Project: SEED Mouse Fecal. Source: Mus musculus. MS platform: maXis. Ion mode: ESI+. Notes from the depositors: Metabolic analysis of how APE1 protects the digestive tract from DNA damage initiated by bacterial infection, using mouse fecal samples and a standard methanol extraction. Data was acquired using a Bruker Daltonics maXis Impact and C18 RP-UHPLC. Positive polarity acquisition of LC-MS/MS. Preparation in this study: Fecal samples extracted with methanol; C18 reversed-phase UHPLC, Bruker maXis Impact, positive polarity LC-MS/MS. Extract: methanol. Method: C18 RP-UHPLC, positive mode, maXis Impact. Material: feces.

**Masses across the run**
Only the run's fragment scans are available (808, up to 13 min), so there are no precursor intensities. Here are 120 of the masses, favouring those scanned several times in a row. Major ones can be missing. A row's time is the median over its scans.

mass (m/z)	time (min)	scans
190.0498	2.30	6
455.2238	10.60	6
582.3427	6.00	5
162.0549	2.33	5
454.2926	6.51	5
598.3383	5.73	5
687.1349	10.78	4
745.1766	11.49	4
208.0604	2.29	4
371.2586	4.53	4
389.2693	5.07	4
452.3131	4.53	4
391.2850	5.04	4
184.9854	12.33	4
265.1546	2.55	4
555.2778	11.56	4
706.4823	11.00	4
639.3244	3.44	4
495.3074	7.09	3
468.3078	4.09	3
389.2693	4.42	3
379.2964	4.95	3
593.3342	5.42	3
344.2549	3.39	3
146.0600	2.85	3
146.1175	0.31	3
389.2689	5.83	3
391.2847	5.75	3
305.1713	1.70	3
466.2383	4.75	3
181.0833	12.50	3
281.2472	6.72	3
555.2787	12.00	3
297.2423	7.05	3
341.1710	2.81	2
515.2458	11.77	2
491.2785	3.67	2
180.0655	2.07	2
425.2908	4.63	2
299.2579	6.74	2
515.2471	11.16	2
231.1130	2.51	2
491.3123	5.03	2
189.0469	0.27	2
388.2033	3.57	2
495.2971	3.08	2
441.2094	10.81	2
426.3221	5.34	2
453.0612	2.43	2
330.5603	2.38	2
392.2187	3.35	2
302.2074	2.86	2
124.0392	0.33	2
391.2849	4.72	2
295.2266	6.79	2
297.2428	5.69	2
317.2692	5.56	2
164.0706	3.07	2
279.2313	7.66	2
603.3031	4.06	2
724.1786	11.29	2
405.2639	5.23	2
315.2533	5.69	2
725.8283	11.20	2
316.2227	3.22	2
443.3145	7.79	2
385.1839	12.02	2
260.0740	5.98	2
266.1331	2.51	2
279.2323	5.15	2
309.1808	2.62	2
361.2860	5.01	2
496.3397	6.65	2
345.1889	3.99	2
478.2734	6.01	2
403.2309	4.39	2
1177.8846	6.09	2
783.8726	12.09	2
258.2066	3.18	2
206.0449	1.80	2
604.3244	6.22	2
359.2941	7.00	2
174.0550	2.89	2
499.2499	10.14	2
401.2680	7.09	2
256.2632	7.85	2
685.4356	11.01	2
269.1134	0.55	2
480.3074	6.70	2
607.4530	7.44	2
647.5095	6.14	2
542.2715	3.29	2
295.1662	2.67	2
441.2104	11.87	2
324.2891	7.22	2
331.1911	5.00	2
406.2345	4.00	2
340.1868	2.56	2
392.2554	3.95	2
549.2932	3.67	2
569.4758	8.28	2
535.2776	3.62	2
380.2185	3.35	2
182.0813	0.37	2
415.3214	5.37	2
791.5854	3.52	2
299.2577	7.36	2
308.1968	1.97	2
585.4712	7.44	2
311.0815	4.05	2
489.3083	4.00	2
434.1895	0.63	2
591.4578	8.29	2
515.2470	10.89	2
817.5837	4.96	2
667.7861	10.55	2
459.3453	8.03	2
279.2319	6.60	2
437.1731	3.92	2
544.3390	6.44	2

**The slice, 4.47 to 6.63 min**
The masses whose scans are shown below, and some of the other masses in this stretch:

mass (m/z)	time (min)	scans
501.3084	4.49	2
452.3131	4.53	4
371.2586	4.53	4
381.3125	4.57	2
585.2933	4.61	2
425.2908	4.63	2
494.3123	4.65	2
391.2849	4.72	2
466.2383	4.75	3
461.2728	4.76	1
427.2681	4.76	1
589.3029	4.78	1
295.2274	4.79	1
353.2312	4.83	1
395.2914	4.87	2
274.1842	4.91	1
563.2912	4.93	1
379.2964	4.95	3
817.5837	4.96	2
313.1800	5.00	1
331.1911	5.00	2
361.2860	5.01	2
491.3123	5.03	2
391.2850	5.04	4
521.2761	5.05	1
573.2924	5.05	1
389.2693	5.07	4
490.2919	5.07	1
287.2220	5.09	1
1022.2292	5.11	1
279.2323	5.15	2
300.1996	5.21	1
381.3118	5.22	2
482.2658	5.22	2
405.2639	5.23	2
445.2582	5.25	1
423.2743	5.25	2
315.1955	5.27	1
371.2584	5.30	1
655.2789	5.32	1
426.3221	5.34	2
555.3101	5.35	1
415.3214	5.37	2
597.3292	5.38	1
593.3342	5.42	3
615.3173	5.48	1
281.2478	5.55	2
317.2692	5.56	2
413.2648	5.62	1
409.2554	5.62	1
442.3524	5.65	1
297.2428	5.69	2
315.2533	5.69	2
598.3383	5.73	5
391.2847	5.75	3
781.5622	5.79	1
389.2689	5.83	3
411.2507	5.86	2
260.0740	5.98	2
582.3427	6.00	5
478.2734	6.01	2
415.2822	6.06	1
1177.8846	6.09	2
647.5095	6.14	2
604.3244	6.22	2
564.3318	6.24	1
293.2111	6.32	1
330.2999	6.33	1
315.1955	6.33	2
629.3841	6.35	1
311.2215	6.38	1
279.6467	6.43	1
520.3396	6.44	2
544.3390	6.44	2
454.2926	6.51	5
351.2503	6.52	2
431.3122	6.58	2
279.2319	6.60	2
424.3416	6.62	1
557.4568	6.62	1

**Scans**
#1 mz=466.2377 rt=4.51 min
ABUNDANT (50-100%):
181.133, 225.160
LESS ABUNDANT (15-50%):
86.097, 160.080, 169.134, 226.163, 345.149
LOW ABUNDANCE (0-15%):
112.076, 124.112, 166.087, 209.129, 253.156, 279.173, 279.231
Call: C23H36N3O5S+; most likely C23H35N3O5S as [M+H]+. No structure assigned.
Peaks:
345.149 = C15H25N2O5S+
253.156 = C16H19N3+•
225.160 = C12H21N2O2+
209.129 = C11H17N2O2+
181.133 = C10H17N2O+
169.134 = C9H17N2O+
166.087 = C9H12NO2+
160.080 = C7H14NOS+
124.112 = C8H14N+
112.076 = C6H10NO+
86.097 = C5H12N+

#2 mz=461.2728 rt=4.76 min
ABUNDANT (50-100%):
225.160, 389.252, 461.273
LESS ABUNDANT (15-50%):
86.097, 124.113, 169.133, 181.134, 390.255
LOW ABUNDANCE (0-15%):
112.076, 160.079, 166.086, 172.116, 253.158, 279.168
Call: Fragments with one fitting formula: 124.113 C8H14N+, 112.076 C6H10NO+, 86.097 C5H12N+. Possible markers: 86.097 (leucine or isoleucine immonium).

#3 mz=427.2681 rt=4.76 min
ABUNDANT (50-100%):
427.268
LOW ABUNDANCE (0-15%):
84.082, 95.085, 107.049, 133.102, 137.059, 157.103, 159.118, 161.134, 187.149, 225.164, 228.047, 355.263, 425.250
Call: Fragments with one fitting formula: 133.102 C10H13+, 95.085 C7H11+.

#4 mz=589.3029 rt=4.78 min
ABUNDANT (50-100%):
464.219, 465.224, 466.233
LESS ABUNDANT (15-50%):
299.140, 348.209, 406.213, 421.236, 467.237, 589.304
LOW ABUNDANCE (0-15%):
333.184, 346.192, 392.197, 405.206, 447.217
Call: C33H41N4O6+; most likely C33H40N4O6 as [M+H]+. No structure assigned. Likely class: Tetrapyrroles and derivatives.
Chance of each structure for C33H40N4O6 [M+H]+:
CC=C1C(=CC2=NC(=Cc3[nH]c(CC4NC(=O)C(CC)=C4C)c(C)c3CCC(=O)O)C(CCC(=O)O)=C2C)NC(=O)C1C (in silico) (0.13)
other (0.87)
Peaks:
589.304 = precursor
466.233 = C26H32N3O5+
465.224 = C26H31N3O5+•
464.219 = C26H30N3O5+
447.217 = C28H31O5+
406.213 = C24H28N3O3+
405.206 = C26H29O4+
392.197 = C23H26N3O3+
348.209 = C24H28O2+•
346.192 = C22H24N3O+
333.184 = C23H25O2+
299.140 = C17H19N2O3+

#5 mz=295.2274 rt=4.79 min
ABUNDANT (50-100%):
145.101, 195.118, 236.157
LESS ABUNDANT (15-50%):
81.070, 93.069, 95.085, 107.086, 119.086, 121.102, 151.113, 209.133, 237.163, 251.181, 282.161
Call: Composition C18H31O3+; not identified further.

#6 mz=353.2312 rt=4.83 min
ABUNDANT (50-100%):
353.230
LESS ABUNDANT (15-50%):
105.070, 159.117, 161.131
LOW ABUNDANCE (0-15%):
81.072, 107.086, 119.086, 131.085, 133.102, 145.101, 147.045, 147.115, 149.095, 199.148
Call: Tentative composition C20H33O5+.
Peaks:
353.230 = precursor
159.117 = C12H15+
149.095 = C10H13O+
145.101 = C11H13+
133.102 = C10H13+
131.085 = C10H11+
119.086 = C9H11+
107.086 = C8H11+
105.070 = C8H9+

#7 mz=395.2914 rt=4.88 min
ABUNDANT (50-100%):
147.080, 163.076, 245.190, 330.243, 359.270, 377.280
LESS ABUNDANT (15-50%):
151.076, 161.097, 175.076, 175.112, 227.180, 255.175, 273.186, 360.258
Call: C22H39N2O4+; most likely C22H38N2O4 as [M+H]+. No structure assigned. A better scan would help confirm this.
Peaks:
377.280 = C22H37N2O3+ loss of H2O
359.270 = C22H35N2O2+ loss of 2 H2O
330.243 = C21H32NO2+
245.190 = C17H25O+
175.112 = C12H15O+
175.076 = C11H11O2+
163.076 = C10H11O2+
161.097 = C11H13O+
151.076 = C9H11O2+
147.080 = C10H11O+

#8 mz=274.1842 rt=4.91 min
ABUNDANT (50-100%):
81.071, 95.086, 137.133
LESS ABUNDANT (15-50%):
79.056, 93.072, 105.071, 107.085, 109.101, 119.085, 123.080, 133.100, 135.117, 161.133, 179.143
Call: Tentative composition C14H28NO2S+.
Peaks:
179.143 = C12H19O+
161.133 = C12H17+
137.133 = C10H17+
135.117 = C10H15+
133.100 = C10H13+
123.080 = C8H11O+
119.085 = C9H11+
109.101 = C8H13+
107.085 = C8H11+
95.086 = C7H11+

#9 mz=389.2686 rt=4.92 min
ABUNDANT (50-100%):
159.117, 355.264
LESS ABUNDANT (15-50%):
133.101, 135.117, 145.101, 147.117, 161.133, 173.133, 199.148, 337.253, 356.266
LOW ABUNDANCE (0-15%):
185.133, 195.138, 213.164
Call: Composition C24H37O4+; not identified further. Likely class: Steroids and steroid derivatives.
Peaks:
213.164 = C16H21+
199.148 = C15H19+
195.138 = C12H19O2+
185.133 = C14H17+
173.133 = C13H17+
161.133 = C12H17+
159.117 = C12H15+
147.117 = C11H15+
145.101 = C11H13+
135.117 = C10H15+
133.101 = C10H13+

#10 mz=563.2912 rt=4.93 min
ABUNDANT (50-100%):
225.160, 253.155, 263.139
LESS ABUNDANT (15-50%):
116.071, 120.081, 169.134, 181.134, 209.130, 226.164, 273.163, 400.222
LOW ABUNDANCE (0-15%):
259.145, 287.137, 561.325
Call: Tentative composition C28H43N4O6S+.
Peaks:
400.222 = C22H30N3O4+
287.137 = C8H23N4O5S+
263.139 = C14H19N2O3+
259.145 = C15H19N2O2+
253.155 = C13H21N2O3+
225.160 = C12H21N2O2+
181.134 = C10H17N2O+
169.134 = C9H17N2O+
120.081 = C8H10N+
116.071 = C5H10NO2+

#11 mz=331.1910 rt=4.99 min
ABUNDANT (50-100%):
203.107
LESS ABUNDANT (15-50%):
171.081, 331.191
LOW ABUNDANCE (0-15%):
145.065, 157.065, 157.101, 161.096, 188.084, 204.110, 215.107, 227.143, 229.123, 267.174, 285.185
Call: [M+H]+ of C20H26O4; a weak lead is 15-Hydroxy-7-oxodehydroabietic acid, CC(C)(O)c1ccc2c(c1)C(=O)CC1C(C)(C(=O)O)CCCC21C or something close to it.
Chance of each structure for C20H26O4 [M+H]+:
15-Hydroxy-7-oxodehydroabietic acid, CC(C)(O)c1ccc2c(c1)C(=O)CC1C(C)(C(=O)O)CCCC21C (0.39)
other (0.61)
Peaks:
331.191 = precursor
285.185 = C19H25O2+ loss of CH2O2
267.174 = C19H23O+ loss of CH2O2 + H2O
229.123 = C15H17O2+
227.143 = C16H19O+
215.107 = C14H15O2+
203.107 = C13H15O2+
171.081 = C12H11O+
161.096 = C11H13O+
157.101 = C12H13+
157.065 = C11H9O+
145.065 = C10H9O+

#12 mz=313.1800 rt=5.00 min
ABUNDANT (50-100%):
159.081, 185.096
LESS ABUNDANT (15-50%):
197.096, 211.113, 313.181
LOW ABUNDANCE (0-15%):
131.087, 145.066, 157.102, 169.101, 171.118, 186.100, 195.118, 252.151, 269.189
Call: Elutes with scan 11, and the two masses fit one molecule, C20H26O4, as [M+H]+ there and [M+H-H2O]+ here. So this ion is probably C20H25O3+.
Chance of each structure:
C=C(C)c1ccc2c(c1)C(=O)CC1C(C)(C(=O)O)CCCC21C as [M+H]+ (in silico) (0.09)
15-Hydroxy-7-oxodehydroabietic acid, CC(C)(O)c1ccc2c(c1)C(=O)CC1C(C)(C(=O)O)CCCC21C as [M+H-H2O]+ (0.08)
other (0.83)
Peaks:
313.181 = precursor
269.189 = C19H25O+ loss of CO2
252.151 = C18H20O+•
197.096 = C14H13O+
195.118 = C15H15+
185.096 = C13H13O+
171.118 = C13H15+
169.101 = C13H13+
159.081 = C11H11O+
157.102 = C12H13+
145.066 = C10H9O+

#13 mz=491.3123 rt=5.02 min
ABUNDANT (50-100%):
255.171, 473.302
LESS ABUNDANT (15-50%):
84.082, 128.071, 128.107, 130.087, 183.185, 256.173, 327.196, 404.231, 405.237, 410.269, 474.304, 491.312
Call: Tentative composition C27H43N2O6+. A better scan would help confirm this.
Peaks:
491.312 = precursor
473.302 = C27H41N2O5+ loss of H2O
410.269 = C26H36NO3+
405.237 = C22H33N2O5+ loss of C5H10O
404.231 = C22H32N2O5+•
327.196 = C21H27O3+
255.171 = C13H23N2O3+
183.185 = C11H23N2+
130.087 = C6H12NO2+
128.107 = C7H14NO+
128.071 = C6H10NO2+
84.082 = C5H10N+

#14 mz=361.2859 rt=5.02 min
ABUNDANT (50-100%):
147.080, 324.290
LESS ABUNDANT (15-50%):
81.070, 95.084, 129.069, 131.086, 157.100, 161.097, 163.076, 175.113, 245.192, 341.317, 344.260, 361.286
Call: Composition C22H37N2O2+; not identified further. A better scan would help confirm this.

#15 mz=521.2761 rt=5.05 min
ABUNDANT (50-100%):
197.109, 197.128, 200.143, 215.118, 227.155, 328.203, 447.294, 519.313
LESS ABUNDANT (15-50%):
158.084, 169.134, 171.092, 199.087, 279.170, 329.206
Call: Fragments with one fitting formula: 171.092 C11H11N2+, 169.134 C9H17N2O+.

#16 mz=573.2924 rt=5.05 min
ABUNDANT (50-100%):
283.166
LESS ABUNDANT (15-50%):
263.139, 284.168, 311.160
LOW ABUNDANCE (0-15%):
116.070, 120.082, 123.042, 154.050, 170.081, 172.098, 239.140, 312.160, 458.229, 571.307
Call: Fragments with one fitting formula: 172.098 C8H14NO3+, 154.050 C7H8NO3+, 120.082 C8H10N+, 116.070 C5H10NO2+.

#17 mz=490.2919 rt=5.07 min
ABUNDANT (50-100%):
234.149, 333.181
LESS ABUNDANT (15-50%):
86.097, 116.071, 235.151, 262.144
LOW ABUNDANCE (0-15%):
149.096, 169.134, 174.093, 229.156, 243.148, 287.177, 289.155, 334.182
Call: Fragments with one fitting formula: 169.134 C9H17N2O+, 116.071 C5H10NO2+, 86.097 C5H12N+. Possible markers: 86.097 (leucine or isoleucine immonium).

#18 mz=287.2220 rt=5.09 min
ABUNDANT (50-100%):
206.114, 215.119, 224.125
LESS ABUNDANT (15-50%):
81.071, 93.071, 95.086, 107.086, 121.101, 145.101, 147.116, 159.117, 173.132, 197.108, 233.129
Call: Fragments with one fitting formula: 95.086 C7H11+.

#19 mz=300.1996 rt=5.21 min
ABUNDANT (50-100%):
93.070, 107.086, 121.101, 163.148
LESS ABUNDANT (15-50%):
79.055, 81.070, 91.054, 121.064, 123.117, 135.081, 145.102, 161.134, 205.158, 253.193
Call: Tentative composition C16H30NO2S+.
Peaks:
205.158 = C14H21O+
163.148 = C12H19+
145.102 = C11H13+
135.081 = C9H11O+
123.117 = C9H15+
121.101 = C9H13+
107.086 = C8H11+
93.070 = C7H9+
91.054 = C7H7+
81.070 = C6H9+
79.055 = C6H7+

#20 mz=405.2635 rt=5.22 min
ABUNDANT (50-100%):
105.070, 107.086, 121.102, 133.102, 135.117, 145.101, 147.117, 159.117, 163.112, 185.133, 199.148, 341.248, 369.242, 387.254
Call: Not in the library, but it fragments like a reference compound (COC(=O)CCC(C)C1CCC2C3C(=O)C(O)C4CC(O)CCC4(C)C3CCC12C) offset by -16.0313 = -CH4. (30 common, 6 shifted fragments) Ion C24H37O5+, neutral C24H36O5. Treat the relationship as a lead only.
Peaks:
387.254 = C24H35O4+ loss of H2O
369.242 = C24H33O3+ loss of 2 H2O
341.248 = C23H33O2+ loss of CH2O2 + H2O
199.148 = C15H19+
185.133 = C14H17+
163.112 = C11H15O+
159.117 = C12H15+
147.117 = C11H15+
145.101 = C11H13+
135.117 = C10H15+
133.102 = C10H13+
121.102 = C9H13+
107.086 = C8H11+
105.070 = C8H9+

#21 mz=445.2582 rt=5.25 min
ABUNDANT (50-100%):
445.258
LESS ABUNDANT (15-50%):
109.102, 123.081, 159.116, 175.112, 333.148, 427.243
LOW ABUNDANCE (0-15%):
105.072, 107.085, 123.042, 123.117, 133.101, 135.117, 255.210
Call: C24H38NaO6+; most likely C24H38O6 as [M+Na]+. No structure assigned. This ion alone may not settle the call.
Peaks:
445.258 = precursor
255.210 = C19H27+
175.112 = C12H15O+
159.116 = C12H15+
135.117 = C10H15+
133.101 = C10H13+
123.117 = C9H15+
123.081 = C8H11O+
123.042 = C5H8NaO2+
107.085 = C8H11+

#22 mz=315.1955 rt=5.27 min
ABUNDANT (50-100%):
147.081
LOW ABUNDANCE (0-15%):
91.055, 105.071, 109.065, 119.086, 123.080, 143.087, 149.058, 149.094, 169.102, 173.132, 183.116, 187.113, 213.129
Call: C20H27O3+; most likely C20H26O3 as [M+H]+. No structure assigned.
Peaks:
213.129 = C15H17O+
183.116 = C14H15+
173.132 = C13H17+
147.081 = C10H11O+
123.080 = C8H11O+
119.086 = C9H11+
109.065 = C7H9O+
91.055 = C7H7+

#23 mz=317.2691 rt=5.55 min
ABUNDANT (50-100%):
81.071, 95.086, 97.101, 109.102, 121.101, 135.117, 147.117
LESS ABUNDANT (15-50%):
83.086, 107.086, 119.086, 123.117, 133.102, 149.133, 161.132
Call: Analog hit: 8-hydroxy-8-(3-octyloxiran-2-yl)octanoic acid | CCCCCCCCC1OC1C(O)CCCCCCC(=O)O | [M+H]+ | delta +2.0157 | +H2. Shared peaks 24, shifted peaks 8. Likely C18H36O4, observed as [M+H]+. Treat the relationship as a lead only.
Peaks:
161.132 = C12H17+
149.133 = C11H17+
147.117 = C11H15+
135.117 = C10H15+
133.102 = C10H13+
123.117 = C9H15+
121.101 = C9H13+
119.086 = C9H11+
109.102 = C8H13+
107.086 = C8H11+
97.101 = C7H13+
95.086 = C7H11+
83.086 = C6H11+
81.071 = C6H9+

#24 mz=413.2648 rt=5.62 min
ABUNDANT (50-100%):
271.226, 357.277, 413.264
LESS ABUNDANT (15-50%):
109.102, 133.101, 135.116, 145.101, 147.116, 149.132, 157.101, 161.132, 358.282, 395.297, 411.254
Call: Tentative composition C24H38NaO4+. Likely class: Steroids and steroid derivatives.
Chance of each structure for C24H38O4 [M+Na]+:
CC(CCC(=O)O)C1CCC2C3CC(=O)C4CC(O)CCC4(C)C3CCC12C (0.10)
7alpha-hydroxy-3-oxo-5beta-cholan-24-oate, CC(CCC(=O)O)C1CCC2C3C(O)CC4CC(=O)CCC4(C)C3CCC12C (0.08)
Apocholic acid, CC(CCC(=O)O)C1CCC2=C3CCC4CC(O)CCC4(C)C3CC(O)C21C (0.08)
other (0.74)
Peaks:
413.264 = precursor
271.226 = C16H31O3+
161.132 = C12H17+
157.101 = C12H13+
149.132 = C11H17+
147.116 = C11H15+
145.101 = C11H13+
135.116 = C10H15+
133.101 = C10H13+
109.102 = C8H13+

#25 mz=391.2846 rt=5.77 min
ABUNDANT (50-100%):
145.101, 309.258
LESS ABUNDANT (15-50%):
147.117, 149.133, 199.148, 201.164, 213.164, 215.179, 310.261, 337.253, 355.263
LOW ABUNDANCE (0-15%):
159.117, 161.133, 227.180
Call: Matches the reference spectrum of 12-Ketolithocholic acid. Formula C24H38O4, ion [M+H]+, structure CC(CCC(=O)O)C1CCC2C3CCC4CC(O)CCC4(C)C3CC(=O)C12C. Belongs to Lipids and lipid-like molecules / Steroids and steroid derivatives.
Peaks:
355.263 = C24H35O2+ loss of 2 H2O
337.253 = C24H33O+ loss of 3 H2O
309.258 = C23H33+
227.180 = C17H23+
215.179 = C16H23+
213.164 = C16H21+
201.164 = C15H21+
199.148 = C15H19+
161.133 = C12H17+
159.117 = C12H15+
149.133 = C11H17+
147.117 = C11H15+
145.101 = C11H13+

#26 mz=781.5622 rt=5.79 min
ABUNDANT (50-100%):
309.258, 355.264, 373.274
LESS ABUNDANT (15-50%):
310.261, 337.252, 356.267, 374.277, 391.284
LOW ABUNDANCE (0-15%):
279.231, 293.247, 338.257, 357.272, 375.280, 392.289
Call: Comes out with scan 25, and together they fit one molecule, C24H38O4, as [M+H]+ there and [2M+H]+ here. That would make the ion C48H77O8+.
Peaks:
391.284 = C24H39O4+
373.274 = C24H37O3+
355.264 = C24H35O2+
337.252 = C24H33O+
309.258 = C23H33+
293.247 = C19H33O2+
279.231 = C18H31O2+

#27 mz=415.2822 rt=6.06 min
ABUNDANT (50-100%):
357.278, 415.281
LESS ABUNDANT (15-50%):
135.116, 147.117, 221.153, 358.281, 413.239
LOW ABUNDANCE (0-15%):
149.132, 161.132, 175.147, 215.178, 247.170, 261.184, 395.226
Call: Composition C24H40NaO4+; not identified further. Likely class: Steroids and steroid derivatives.
Peaks:
415.281 = precursor
261.184 = C17H25O2+
247.170 = C16H23O2+
221.153 = C14H21O2+
161.132 = C12H17+
149.132 = C11H17+
147.117 = C11H15+
135.116 = C10H15+

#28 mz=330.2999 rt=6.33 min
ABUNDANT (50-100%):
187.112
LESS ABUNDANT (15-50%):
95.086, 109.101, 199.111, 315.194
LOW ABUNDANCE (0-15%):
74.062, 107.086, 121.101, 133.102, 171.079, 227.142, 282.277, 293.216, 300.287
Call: Tentative composition C19H40NO3+. This ion alone may not settle the call. Much of the strong signal is not assigned to this ion.

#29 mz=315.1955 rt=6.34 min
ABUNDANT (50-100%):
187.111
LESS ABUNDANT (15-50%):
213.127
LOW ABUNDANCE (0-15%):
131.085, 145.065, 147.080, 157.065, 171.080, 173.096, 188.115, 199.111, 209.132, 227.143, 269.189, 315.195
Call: Putatively 1,4a-dimethyl-9-oxo-7-propan-2-yl-3,4,10,10a-tetrahydro-2H-phenanthrene-1-carboxylic acid (C20H26O3, [M+H]+): CC(C)c1ccc2c(c1)C(=O)CC1C(C)(C(=O)O)CCCC21C. Belongs to Lipids and lipid-like molecules / Prenol lipids.
Peaks:
315.195 = precursor
269.189 = C19H25O+ loss of CH2O2
227.143 = C16H19O+ loss of C4H8O2
213.127 = C15H17O+
209.132 = C16H17+
199.111 = C14H15O+
187.111 = C13H15O+
173.096 = C12H13O+
171.080 = C12H11O+
157.065 = C11H9O+
147.080 = C10H11O+
145.065 = C10H9O+
131.085 = C10H11+

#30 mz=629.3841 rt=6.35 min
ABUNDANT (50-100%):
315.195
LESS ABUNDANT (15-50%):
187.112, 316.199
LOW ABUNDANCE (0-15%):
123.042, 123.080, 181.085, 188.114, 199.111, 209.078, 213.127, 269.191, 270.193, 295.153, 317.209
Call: Elutes with scan 29, and the two masses fit one molecule, C20H26O3, as [M+H]+ there and [2M+H]+ here. That would make the ion C40H53O6+.
Peaks:
317.209 = C20H29O3+
315.195 = C20H27O3+
269.191 = C19H25O+
187.112 = C13H15O+

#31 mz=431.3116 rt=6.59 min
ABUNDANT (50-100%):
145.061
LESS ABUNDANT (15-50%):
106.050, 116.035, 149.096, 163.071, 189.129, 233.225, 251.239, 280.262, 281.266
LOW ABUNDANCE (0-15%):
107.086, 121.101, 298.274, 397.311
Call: C22H43N2O6+; most likely C22H42N2O6 as [M+H]+. No structure assigned. Likely class: Carboxylic acids and derivatives.
Peaks:
298.274 = C18H36NO2+
233.225 = C17H29+
163.071 = C5H11N2O4+
149.096 = C10H13O+
145.061 = C5H9N2O3+
121.101 = C9H13+
116.035 = C4H6NO3+
107.086 = C8H11+
106.050 = C3H8NO3+

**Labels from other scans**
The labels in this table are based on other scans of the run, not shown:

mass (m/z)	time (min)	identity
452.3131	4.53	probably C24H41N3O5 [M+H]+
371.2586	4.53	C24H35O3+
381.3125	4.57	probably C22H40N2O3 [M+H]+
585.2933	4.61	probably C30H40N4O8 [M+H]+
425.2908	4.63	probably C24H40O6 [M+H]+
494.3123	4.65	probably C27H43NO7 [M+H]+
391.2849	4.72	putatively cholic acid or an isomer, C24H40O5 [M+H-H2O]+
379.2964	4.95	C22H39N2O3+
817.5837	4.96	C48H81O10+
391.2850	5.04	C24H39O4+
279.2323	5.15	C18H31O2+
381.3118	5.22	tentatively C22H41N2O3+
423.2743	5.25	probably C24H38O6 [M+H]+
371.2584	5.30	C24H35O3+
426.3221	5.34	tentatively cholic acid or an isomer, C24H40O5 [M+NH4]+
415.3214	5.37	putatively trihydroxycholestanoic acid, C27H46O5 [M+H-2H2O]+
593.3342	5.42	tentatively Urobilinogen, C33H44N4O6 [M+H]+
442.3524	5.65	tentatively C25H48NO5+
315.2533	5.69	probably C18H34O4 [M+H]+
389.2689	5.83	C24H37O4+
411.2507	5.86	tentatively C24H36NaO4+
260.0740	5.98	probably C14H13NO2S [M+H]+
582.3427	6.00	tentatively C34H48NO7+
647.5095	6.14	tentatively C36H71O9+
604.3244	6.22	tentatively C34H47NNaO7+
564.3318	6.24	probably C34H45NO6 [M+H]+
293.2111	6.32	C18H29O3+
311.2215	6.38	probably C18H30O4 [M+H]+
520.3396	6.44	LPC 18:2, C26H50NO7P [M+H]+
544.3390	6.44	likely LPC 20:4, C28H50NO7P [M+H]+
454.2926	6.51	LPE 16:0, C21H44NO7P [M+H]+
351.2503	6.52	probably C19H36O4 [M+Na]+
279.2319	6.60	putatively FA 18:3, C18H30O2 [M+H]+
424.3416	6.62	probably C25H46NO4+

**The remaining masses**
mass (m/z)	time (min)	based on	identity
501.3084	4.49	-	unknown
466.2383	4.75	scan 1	probably C23H35N3O5S [M+H]+
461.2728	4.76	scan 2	unknown
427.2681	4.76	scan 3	unknown
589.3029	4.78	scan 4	probably C33H40N4O6 [M+H]+
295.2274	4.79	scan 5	probably C18H31O3+
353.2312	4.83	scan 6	tentatively C20H33O5+
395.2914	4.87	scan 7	probably C22H38N2O4 [M+H]+
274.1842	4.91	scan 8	tentatively C14H28NO2S+
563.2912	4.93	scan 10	tentatively C28H43N4O6S+
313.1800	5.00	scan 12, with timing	probably [M+H-H2O]+ of the molecule that gives 331.1911 (tentatively 15-Hydroxy-7-oxodehydroabietic acid or an isomer)
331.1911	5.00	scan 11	tentatively 15-Hydroxy-7-oxodehydroabietic acid or an isomer, C20H26O4 [M+H]+
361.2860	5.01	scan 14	probably C22H37N2O2+
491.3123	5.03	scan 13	tentatively C27H43N2O6+
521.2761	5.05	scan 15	unknown
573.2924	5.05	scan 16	unknown
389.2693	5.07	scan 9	C24H37O4+
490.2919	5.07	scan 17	unknown
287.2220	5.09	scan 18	unknown
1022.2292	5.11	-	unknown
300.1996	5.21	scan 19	tentatively C16H30NO2S+
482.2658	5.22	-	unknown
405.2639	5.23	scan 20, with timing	probably [M+H-H2O]+ of the molecule that gives 423.2743 (C24H38O6)
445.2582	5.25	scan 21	probably C24H38O6 [M+Na]+
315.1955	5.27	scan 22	probably C20H26O3 [M+H]+
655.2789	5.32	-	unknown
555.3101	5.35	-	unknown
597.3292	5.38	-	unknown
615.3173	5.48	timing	probably [M+Na]+ of the molecule that gives 593.3342 (tentatively Urobilinogen)
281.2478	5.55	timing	probably [M+H-2H2O]+ of the molecule that gives 317.2692 (C18H36O4)
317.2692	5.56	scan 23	probably C18H36O4 [M+H]+
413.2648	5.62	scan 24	tentatively C24H38NaO4+
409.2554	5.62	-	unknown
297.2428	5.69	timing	probably [M+H-H2O]+ of the molecule that gives 315.2533 (C18H34O4)
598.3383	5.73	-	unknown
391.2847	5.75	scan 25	putatively 12-Ketolithocholic acid, C24H38O4 [M+H]+
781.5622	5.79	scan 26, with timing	probably [2M+H]+ of the molecule that gives 391.2847 (putatively 12-Ketolithocholic acid)
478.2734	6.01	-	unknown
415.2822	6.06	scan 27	C24H40NaO4+
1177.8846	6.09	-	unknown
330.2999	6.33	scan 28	tentatively C19H40NO3+ (the spectrum may be mixed)
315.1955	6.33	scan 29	putatively 1,4a-dimethyl-9-oxo-7-propan-2-yl-3,4,10,10a-tetrahydro-2H-phenanthrene-1-carboxylic acid, C20H26O3 [M+H]+
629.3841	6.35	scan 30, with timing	probably [2M+H]+ of the molecule that gives 315.1955 (C20H26O3)
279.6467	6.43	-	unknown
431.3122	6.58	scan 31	probably C22H42N2O6 [M+H]+
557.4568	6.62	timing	probably [2M+H]+ of the molecule that gives 279.2319 (putatively FA 18:3)

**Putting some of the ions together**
- At 5.00 min, 2 masses probably come from one molecule, tentatively 15-Hydroxy-7-oxodehydroabietic acid or an isomer (C20H26O4): 331.1911 [M+H]+ and 313.1800 [M+H-H2O]+.
- At 5.25 min, 2 masses probably come from one molecule, C24H38O6: 423.2743 [M+H]+ and 405.2639 [M+H-H2O]+.
- At 5.42 min, 2 masses probably come from one molecule, tentatively Urobilinogen (C33H44N4O6): 593.3342 [M+H]+ and 615.3173 [M+Na]+.
- At 5.56 min, 2 masses probably come from one molecule, C18H36O4: 317.2692 [M+H]+ and 281.2478 [M+H-2H2O]+.
- At 5.69 min, 2 masses probably come from one molecule, C18H34O4: 315.2533 [M+H]+ and 297.2428 [M+H-H2O]+.
- At 5.75 min, 2 masses probably come from one molecule, putatively 12-Ketolithocholic acid (C24H38O4): 391.2847 [M+H]+ and 781.5622 [2M+H]+.
- At 6.33 min, 2 masses probably come from one molecule, putatively 1,4a-dimethyl-9-oxo-7-propan-2-yl-3,4,10,10a-tetrahydro-2H-phenanthrene-1-carboxylic acid (C20H26O3): 315.1955 [M+H]+ and 629.3841 [2M+H]+.
- At 6.60 min, 2 masses probably come from one molecule, putatively FA 18:3 (C18H30O2): 279.2319 [M+H]+ and 557.4568 [2M+H]+.